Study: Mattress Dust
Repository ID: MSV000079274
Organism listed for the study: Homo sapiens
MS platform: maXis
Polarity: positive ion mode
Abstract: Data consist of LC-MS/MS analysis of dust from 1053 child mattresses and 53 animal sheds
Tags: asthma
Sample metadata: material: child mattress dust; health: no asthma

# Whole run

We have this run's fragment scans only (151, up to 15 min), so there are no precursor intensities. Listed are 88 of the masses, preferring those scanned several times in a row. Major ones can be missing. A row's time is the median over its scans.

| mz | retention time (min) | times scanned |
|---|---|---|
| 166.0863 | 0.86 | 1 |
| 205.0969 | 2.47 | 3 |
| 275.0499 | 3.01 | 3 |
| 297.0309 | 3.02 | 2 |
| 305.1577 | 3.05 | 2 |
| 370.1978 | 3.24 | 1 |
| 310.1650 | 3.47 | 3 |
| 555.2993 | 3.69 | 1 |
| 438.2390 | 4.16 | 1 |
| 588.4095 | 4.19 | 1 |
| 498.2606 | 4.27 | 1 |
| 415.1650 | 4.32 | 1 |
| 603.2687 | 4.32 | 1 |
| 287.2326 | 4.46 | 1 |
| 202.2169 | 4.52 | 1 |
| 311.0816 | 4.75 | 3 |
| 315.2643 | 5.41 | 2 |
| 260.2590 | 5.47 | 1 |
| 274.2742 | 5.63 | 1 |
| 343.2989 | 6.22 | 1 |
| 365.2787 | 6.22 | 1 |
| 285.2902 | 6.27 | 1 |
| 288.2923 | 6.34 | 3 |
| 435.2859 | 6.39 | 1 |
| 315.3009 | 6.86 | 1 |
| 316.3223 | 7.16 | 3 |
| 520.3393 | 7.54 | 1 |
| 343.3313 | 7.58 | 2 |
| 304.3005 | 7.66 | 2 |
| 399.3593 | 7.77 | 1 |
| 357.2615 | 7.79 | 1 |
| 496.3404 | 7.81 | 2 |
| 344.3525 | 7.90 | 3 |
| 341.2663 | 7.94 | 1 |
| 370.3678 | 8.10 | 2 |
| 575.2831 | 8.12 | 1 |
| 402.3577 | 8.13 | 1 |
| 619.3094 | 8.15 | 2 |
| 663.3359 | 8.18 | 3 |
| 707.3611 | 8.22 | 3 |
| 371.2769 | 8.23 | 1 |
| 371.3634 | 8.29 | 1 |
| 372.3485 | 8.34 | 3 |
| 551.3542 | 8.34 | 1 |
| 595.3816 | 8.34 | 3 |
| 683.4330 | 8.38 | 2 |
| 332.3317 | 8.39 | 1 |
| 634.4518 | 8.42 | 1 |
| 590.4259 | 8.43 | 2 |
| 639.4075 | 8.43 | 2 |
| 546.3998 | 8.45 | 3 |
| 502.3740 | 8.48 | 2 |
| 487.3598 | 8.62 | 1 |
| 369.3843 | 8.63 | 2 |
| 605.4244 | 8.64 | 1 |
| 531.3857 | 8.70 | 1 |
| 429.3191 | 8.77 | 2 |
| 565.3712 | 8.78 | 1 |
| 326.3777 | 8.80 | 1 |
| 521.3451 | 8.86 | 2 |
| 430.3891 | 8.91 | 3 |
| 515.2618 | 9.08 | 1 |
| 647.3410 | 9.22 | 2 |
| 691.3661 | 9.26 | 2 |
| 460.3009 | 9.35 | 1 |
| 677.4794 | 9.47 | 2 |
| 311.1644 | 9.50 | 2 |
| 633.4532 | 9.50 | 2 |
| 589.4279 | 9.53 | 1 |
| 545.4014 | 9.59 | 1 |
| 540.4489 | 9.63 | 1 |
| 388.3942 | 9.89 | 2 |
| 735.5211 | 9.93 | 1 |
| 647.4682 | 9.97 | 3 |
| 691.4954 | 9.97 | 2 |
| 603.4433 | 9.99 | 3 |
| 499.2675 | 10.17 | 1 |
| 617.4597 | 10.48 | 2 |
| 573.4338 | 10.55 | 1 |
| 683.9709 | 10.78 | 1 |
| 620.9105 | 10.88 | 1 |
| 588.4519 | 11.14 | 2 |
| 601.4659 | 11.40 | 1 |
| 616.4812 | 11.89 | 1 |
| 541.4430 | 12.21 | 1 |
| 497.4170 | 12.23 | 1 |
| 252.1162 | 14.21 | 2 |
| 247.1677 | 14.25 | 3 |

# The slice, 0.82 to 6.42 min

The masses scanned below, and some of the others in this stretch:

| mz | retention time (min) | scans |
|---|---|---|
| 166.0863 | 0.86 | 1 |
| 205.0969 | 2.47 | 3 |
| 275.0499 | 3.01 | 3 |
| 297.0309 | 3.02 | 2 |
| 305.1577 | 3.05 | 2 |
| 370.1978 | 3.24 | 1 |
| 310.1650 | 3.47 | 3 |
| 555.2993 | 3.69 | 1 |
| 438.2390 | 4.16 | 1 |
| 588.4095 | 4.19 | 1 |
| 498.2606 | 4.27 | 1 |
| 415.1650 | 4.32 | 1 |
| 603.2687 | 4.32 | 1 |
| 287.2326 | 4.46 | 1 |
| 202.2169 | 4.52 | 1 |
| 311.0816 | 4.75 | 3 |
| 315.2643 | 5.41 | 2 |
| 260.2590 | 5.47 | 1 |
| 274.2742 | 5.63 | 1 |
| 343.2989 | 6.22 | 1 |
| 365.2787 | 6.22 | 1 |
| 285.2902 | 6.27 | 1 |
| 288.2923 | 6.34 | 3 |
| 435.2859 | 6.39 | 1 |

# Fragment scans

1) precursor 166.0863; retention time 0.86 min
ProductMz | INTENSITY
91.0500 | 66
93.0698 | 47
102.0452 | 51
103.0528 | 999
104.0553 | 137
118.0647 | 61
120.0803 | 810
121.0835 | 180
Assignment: [M+H]+ of C9H11NO2; best candidate, uncertain: Phenylalanine, NC(Cc1ccccc1)C(=O)O.
Chance of each structure for C9H11NO2 [M+H]+: Phenylalanine, NC(Cc1ccccc1)C(=O)O 0.67; other 0.33
Peak formulas, by exact mass: m/z 120.0803 C8H10N+ (CH2O2 lost); m/z 118.0647 C8H8N+ (CH4O2 lost); m/z 103.0528 C8H7+ (CH5NO2 lost); m/z 93.0698 C7H9+ (C2H3NO2 lost)

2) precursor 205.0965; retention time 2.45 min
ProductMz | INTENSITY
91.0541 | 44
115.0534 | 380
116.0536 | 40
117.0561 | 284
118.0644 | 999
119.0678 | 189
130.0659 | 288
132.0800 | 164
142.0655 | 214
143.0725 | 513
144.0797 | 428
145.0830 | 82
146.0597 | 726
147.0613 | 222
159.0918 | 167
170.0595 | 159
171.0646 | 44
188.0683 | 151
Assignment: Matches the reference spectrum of Tryptophan. Formula C11H12N2O2, ion [M+H]+, structure NC(Cc1c[nH]c2ccccc12)C(=O)O.
Peak formulas, by exact mass: m/z 188.0683 C11H10NO2+ (NH3 lost); m/z 170.0595 C11H8NO+ (H2O + NH3 lost); m/z 159.0918 C10H11N2+ tryptophan immonium; m/z 146.0597 C9H8NO+ (C2H5NO lost); m/z 144.0797 C10H10N+ (CH3NO2 lost); m/z 142.0655 C10H8N+ (CH5NO2 lost); m/z 132.0800 C9H10N+ (piece *Cc1c[nH]c2ccccc12); m/z 130.0659 C9H8N+ indolylmethyl (quinolinium); m/z 118.0644 C8H8N+ (piece *c1c[nH]c2ccccc12); m/z 115.0534 C9H7+ (C2H6N2O2 lost); m/z 91.0541 C7H7+

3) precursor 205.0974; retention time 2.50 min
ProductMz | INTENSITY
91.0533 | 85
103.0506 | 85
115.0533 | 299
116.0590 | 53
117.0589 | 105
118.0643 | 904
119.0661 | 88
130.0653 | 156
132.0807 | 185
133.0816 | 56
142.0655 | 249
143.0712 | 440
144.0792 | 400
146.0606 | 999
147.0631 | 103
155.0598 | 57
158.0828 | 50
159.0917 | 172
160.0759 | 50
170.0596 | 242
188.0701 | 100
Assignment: [M+H]+, C11H12N2O2, c1cccc2[nH]cc(CC(N)C(=O)O)c12, Tryptophan [level 2].
Peak formulas, by exact mass: m/z 188.0701 C11H10NO2+ (NH3 lost); m/z 170.0596 C11H8NO+ (H2O + NH3 lost); m/z 159.0917 C10H11N2+ tryptophan immonium; m/z 146.0606 C9H8NO+ (C2H5NO lost); m/z 144.0792 C10H10N+ (CH3NO2 lost); m/z 142.0655 C10H8N+ (CH5NO2 lost); m/z 132.0807 C9H10N+ (piece *Cc1c[nH]c2ccccc12); m/z 130.0653 C9H8N+ indolylmethyl (quinolinium); m/z 118.0643 C8H8N+ (piece *c1c[nH]c2ccccc12); m/z 115.0533 C9H7+ (C2H6N2O2 lost); m/z 91.0533 C7H7+

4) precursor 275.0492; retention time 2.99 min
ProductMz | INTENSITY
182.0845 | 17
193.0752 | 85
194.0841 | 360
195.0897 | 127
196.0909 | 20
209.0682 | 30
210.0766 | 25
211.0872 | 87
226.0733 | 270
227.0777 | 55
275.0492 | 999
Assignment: Neutral formula C13H10N2O3S ([M+H]+); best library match Ensulizole, SMILES O=S(=O)(O)c1ccc2[nH]c(-c3ccccc3)nc2c1. Class: Benzimidazoles.
Peak formulas, by exact mass: m/z 275.0492 C13H11N2O3S+ (precursor); m/z 211.0872 C13H11N2O+ (O2S lost); m/z 193.0752 C13H9N2+ (piece *c1ccc2[nH]c(-c3ccccc3)nc2c1)

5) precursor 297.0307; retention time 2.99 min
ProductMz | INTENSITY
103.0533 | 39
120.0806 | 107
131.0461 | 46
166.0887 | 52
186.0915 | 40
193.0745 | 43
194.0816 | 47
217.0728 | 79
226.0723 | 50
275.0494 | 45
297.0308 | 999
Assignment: Appears at about the same time as scan 4, and together they fit one molecule, C13H10N2O3S, as [M+H]+ there and [M+Na]+ here. The ion is then C13H10N2NaO3S+.

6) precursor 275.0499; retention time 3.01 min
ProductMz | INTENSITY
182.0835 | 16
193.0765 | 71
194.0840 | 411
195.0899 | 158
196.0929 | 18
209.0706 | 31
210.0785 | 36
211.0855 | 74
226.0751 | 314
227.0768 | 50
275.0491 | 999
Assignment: [M+H]+, C13H10N2O3S, O=S(=O)(O)c1ccc2[nH]c(-c3ccccc3)nc2c1, Ensulizole [level 2]. Compound class: Benzimidazoles.
Peak formulas, by exact mass: m/z 275.0491 C13H11N2O3S+ (precursor); m/z 211.0855 C13H11N2O+ (O2S lost); m/z 193.0765 C13H9N2+ (piece *c1ccc2[nH]c(-c3ccccc3)nc2c1)

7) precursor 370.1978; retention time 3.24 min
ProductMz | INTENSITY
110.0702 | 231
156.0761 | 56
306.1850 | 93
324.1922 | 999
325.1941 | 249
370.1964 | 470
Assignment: C17H28N3O6+; most likely C17H27N3O6 as [M+H]+. No structure assigned. Likely class: Carboxylic acids and derivatives. A better scan would help confirm this.
Chance of each structure for C17H27N3O6 [M+H]+: O=C(O)CCCCCCCCC(O)C(=O)NC(Cc1cnc[nH]1)C(=O)O (in silico) 0.07; O=C(O)CCCCCCCC(O)CC(=O)NC(Cc1cnc[nH]1)C(=O)O (in silico) 0.04; other 0.89
Peak formulas, by exact mass: m/z 370.1964 C17H28N3O6+ (precursor); m/z 324.1922 C16H26N3O4+ (CH2O2 lost); m/z 156.0761 C6H10N3O2+; m/z 110.0702 C5H8N3+

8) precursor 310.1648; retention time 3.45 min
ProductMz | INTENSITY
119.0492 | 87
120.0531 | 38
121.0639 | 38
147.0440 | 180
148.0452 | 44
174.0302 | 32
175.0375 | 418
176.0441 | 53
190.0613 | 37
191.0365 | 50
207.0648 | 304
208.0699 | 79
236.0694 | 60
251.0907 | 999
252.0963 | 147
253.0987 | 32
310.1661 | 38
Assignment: Sinapine, C16H24NO5, [M]+, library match (level 2). SMILES COc1cc(C=CC(=O)OCC[N+](C)(C)C)cc(OC)c1O.
Peak formulas, by exact mass: m/z 310.1661 C16H24NO5+ (precursor); m/z 251.0907 C13H15O5+ (piece *CCOC(=O)C=Cc1cc(OC)c(O)c(OC)c1); m/z 207.0648 C11H11O4+ (piece *C(=O)C=Cc1cc(OC)c(O)c(OC)c1); m/z 147.0440 C9H7O2+ coumaroyl acylium; m/z 119.0492 C8H7O+

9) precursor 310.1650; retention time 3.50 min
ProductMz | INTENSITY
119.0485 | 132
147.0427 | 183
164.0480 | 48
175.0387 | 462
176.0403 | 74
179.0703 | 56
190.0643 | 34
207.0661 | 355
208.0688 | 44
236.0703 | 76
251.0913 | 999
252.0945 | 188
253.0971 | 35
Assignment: Putatively Sinapine (C16H24NO5, [M]+): Oc1c(OC)cc(C=CC(=O)OCC[N+](C)(C)C)cc1OC Regioisomers cannot be ruled out by MS2. Compound class: Phenylpropanoids and polyketides > Cinnamic acids and derivatives.
Peak formulas, by exact mass: m/z 251.0913 C13H15O5+ (piece *CCOC(=O)C=Cc1cc(OC)c(O)c(OC)c1); m/z 207.0661 C11H11O4+ (piece *C(=O)C=Cc1cc(OC)c(O)c(OC)c1); m/z 179.0703 C10H11O3+ (piece *C=Cc1cc(OC)c(O)c(OC)c1); m/z 147.0427 C9H7O2+ coumaroyl acylium; m/z 119.0485 C8H7O+

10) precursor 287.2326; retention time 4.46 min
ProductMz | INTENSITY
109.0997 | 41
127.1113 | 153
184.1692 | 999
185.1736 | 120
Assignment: [M+H]+ of C15H30N2O3, probably carboxymethyl-dimethyl-[3-(octanoylamino)propyl]azanium, CCCCCCCC(=O)NCCC[N+](C)(C)CC(=O)[O-].
Chance of each structure for C15H30N2O3 [M+H]+: carboxymethyl-dimethyl-[3-(octanoylamino)propyl]azanium, CCCCCCCC(=O)NCCC[N+](C)(C)CC(=O)[O-] 0.82; other 0.18
Peak formulas, by exact mass: m/z 184.1692 C11H22NO+ (piece *CCCNC(=O)CCCCCCC); m/z 127.1113 C8H15O+ (piece *C(=O)CCCCCCC); m/z 109.0997 C8H13+

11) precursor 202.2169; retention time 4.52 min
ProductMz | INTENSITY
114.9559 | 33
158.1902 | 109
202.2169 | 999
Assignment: The ion is C12H28NO+. Likely class: Organonitrogen compounds.
Peak formulas, by exact mass: m/z 202.2169 C12H28NO+ (precursor); m/z 158.1902 C10H24N+ (C2H4O lost)

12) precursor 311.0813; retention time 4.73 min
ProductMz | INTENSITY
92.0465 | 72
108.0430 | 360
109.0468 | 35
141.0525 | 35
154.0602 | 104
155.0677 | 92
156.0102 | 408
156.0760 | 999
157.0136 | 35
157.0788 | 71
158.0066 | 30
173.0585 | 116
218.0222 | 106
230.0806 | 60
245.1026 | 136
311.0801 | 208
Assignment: [M+H]+ of C12H14N4O4S, probably Sulfadimethoxine, COc1cc(NS(=O)(=O)c2ccc(N)cc2)nc(OC)n1. Likely class: Benzene and substituted derivatives.
Chance of each structure for C12H14N4O4S [M+H]+: Sulfadimethoxine, COc1cc(NS(=O)(=O)c2ccc(N)cc2)nc(OC)n1 0.78; sulphamoprine, COc1cc(OC)nc(NS(=O)(=O)c2ccc(N)cc2)n1 0.09; Sulfadoxine, COc1ncnc(NS(=O)(=O)c2ccc(N)cc2)c1OC 0.05; other 0.08
Peak formulas, by exact mass: m/z 311.0801 C12H15N4O4S+ (precursor); m/z 245.1026 C12H13N4O2+ (H2O2S lost); m/z 218.0222 C6H8N3O4S+ (piece *S(=O)(=O)Nc1cc(OC)nc(OC)n1); m/z 156.0760 C6H10N3O2+ (piece *Nc1cc(OC)nc(OC)n1); m/z 156.0102 C6H6NO2S+ (piece *S(=O)(=O)c1ccc(N)cc1); m/z 154.0602 C6H8N3O2+ (piece *Nc1cc(OC)nc(OC)n1)

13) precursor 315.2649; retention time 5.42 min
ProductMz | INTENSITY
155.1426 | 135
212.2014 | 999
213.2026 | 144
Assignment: [M+H]+ of C17H34N2O3; best candidate, uncertain: 2-[3-(decanoylamino)propyl-dimethylazaniumyl]acetate, CCCCCCCCCC(=O)NCCC[N+](C)(C)CC(=O)[O-].
Chance of each structure for C17H34N2O3 [M+H]+: 2-[3-(decanoylamino)propyl-dimethylazaniumyl]acetate, CCCCCCCCCC(=O)NCCC[N+](C)(C)CC(=O)[O-] 0.54; other 0.46
Peak formulas, by exact mass: m/z 212.2014 C13H26NO+; m/z 155.1426 C10H19O+

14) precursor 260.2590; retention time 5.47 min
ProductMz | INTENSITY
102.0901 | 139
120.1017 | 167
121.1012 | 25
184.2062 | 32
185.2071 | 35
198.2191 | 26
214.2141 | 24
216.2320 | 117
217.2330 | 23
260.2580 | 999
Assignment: Tentatively decyl-bis(2-hydroxyethyl)-methylazanium, CCCCCCCCCC[N+](C)(CCO)CCO or a related isomer (C15H34NO2, [M]+).
Peak formulas, by exact mass: m/z 260.2580 C15H34NO2+ (precursor); m/z 216.2320 C13H30NO+ (C2H4O lost); m/z 214.2141 C13H28NO+ (C2H6O lost); m/z 198.2191 C13H28N+ (C2H6O2 lost); m/z 184.2062 C12H26N+ (C3H8O2 lost); m/z 121.1012 C9H13+; m/z 120.1017 C5H14NO2+; m/z 102.0901 C5H12NO+

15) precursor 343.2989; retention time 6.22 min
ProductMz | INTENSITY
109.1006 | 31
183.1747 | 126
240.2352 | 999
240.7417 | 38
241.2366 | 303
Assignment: The ion is C19H39N2O3+. This ion alone may not settle the call. Some main peaks are unassigned, so the spectrum may be mixed.

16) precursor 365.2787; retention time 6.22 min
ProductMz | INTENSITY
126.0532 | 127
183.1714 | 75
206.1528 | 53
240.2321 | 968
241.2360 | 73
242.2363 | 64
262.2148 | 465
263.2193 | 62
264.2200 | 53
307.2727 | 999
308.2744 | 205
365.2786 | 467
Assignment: [M+Na]+ of C19H38N2O3: Lauramidopropyl betaine, CCCCCCCCCCCC(=O)NCCC[N+](C)(C)CC(=O)[O-], or an isomer much like it. Likely class: Carboxylic acids and derivatives.
Peak formulas, by exact mass: m/z 365.2786 C19H38N2NaO3+ (precursor); m/z 240.2321 C15H30NO+; m/z 206.1528 C11H21NNaO+

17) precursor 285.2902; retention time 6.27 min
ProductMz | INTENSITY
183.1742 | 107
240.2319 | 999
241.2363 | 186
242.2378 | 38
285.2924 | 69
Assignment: [M+H]+ of C17H36N2O; probably N-[3-(Dimethylamino)propyl]dodecanamide, CCCCCCCCCCCC(=O)NCCCN(C)C or a near isomer. Likely class: Fatty Acyls.
Peak formulas, by exact mass: m/z 285.2924 C17H37N2O+ (precursor); m/z 240.2319 C15H30NO+ (C2H7N lost); m/z 183.1742 C12H23O+

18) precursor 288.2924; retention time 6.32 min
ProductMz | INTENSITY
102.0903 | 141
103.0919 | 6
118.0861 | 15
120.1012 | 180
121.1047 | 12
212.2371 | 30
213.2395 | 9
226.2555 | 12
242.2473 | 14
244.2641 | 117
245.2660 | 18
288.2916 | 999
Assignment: Tentatively dodecyl-bis(2-hydroxyethyl)-methylazanium, CCCCCCCCCCCC[N+](C)(CCO)CCO or a related isomer (C17H38NO2, [M]+). Likely class: Organonitrogen compounds.
Peak formulas, by exact mass: m/z 288.2916 C17H38NO2+ (precursor); m/z 244.2641 C15H34NO+ (C2H4O lost); m/z 242.2473 C15H32NO+ (C2H6O lost); m/z 212.2371 C14H30N+ (C3H8O2 lost); m/z 120.1012 C5H14NO2+; m/z 118.0861 C5H12NO2+; m/z 102.0903 C5H12NO+

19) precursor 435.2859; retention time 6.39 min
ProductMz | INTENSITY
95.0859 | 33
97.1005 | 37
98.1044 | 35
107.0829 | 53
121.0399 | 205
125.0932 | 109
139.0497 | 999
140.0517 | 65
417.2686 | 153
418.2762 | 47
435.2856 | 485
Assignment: C24H39N2O5+; most likely C24H38N2O5 as [M+H]+. No structure assigned.
Chance of each structure for C24H38N2O5 [M+H]+: O=C(O)CCCCCCCCCCCCCCCCC(=O)Nc1ncccc1C(=O)O (in silico) 0.11; other 0.89
Peak formulas, by exact mass: m/z 435.2856 C24H39N2O5+ (precursor); m/z 139.0497 C6H7N2O2+; m/z 121.0399 C6H5N2O+; m/z 107.0829 C3H11N2O2+

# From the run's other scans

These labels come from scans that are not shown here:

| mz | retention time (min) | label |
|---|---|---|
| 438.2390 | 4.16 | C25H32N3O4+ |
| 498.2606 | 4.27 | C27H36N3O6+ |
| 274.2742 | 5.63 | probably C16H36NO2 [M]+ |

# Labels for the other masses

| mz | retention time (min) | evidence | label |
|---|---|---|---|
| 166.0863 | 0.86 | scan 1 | tentatively Phenylalanine, C9H11NO2 [M+H]+ |
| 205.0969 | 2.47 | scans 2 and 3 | putatively Tryptophan, C11H12N2O2 [M+H]+ |
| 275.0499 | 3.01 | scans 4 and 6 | putatively Ensulizole, C13H10N2O3S [M+H]+, usually a lab contaminant |
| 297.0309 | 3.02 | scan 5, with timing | probably [M+Na]+ of the molecule that gives 275.0499 (putatively Ensulizole), usually a lab contaminant |
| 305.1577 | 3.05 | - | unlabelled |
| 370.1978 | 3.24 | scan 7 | probably C17H27N3O6 [M+H]+ |
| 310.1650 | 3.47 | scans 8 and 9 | putatively Sinapine, C16H24NO5 [M]+ |
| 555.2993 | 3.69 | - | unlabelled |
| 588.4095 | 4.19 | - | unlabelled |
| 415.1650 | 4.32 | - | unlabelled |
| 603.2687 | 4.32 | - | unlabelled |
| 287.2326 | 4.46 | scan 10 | likely carboxymethyl-dimethyl-[3-(octanoylamino)propyl]azanium, C15H30N2O3 [M+H]+, usually a lab contaminant |
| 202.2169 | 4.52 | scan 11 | C12H28NO+ |
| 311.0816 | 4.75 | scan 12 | likely Sulfadimethoxine, C12H14N4O4S [M+H]+, often an added standard |
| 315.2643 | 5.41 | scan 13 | tentatively 2-[3-(decanoylamino)propyl-dimethylazaniumyl]acetate, C17H34N2O3 [M+H]+, usually a lab contaminant |
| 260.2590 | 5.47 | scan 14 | tentatively decyl-bis(2-hydroxyethyl)-methylazanium or an isomer, C15H34NO2 [M]+, usually a lab contaminant |
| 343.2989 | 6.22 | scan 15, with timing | probably [M+H]+ of the molecule that gives 365.2787 (Lauramidopropyl betaine or an isomer), usually a lab contaminant |
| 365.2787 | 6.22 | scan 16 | Lauramidopropyl betaine or an isomer, C19H38N2O3 [M+Na]+, usually a lab contaminant |
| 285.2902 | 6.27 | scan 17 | likely N-[3-(Dimethylamino)propyl]dodecanamide or an isomer, C17H36N2O [M+H]+, usually a lab contaminant |
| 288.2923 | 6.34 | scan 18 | tentatively dodecyl-bis(2-hydroxyethyl)-methylazanium or an isomer, C17H38NO2 [M]+, usually a lab contaminant |
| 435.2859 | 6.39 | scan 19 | probably C24H38N2O5 [M+H]+ |

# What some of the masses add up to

- At 3.01 min, 2 masses probably come from one molecule, putatively Ensulizole (C13H10N2O3S), usually a lab contaminant: 275.0499 [M+H]+ and 297.0309 [M+Na]+.
- At 6.22 min, 2 masses probably come from one molecule, Lauramidopropyl betaine or an isomer (C19H38N2O3), usually a lab contaminant: 365.2787 [M+Na]+ and 343.2989 [M+H]+.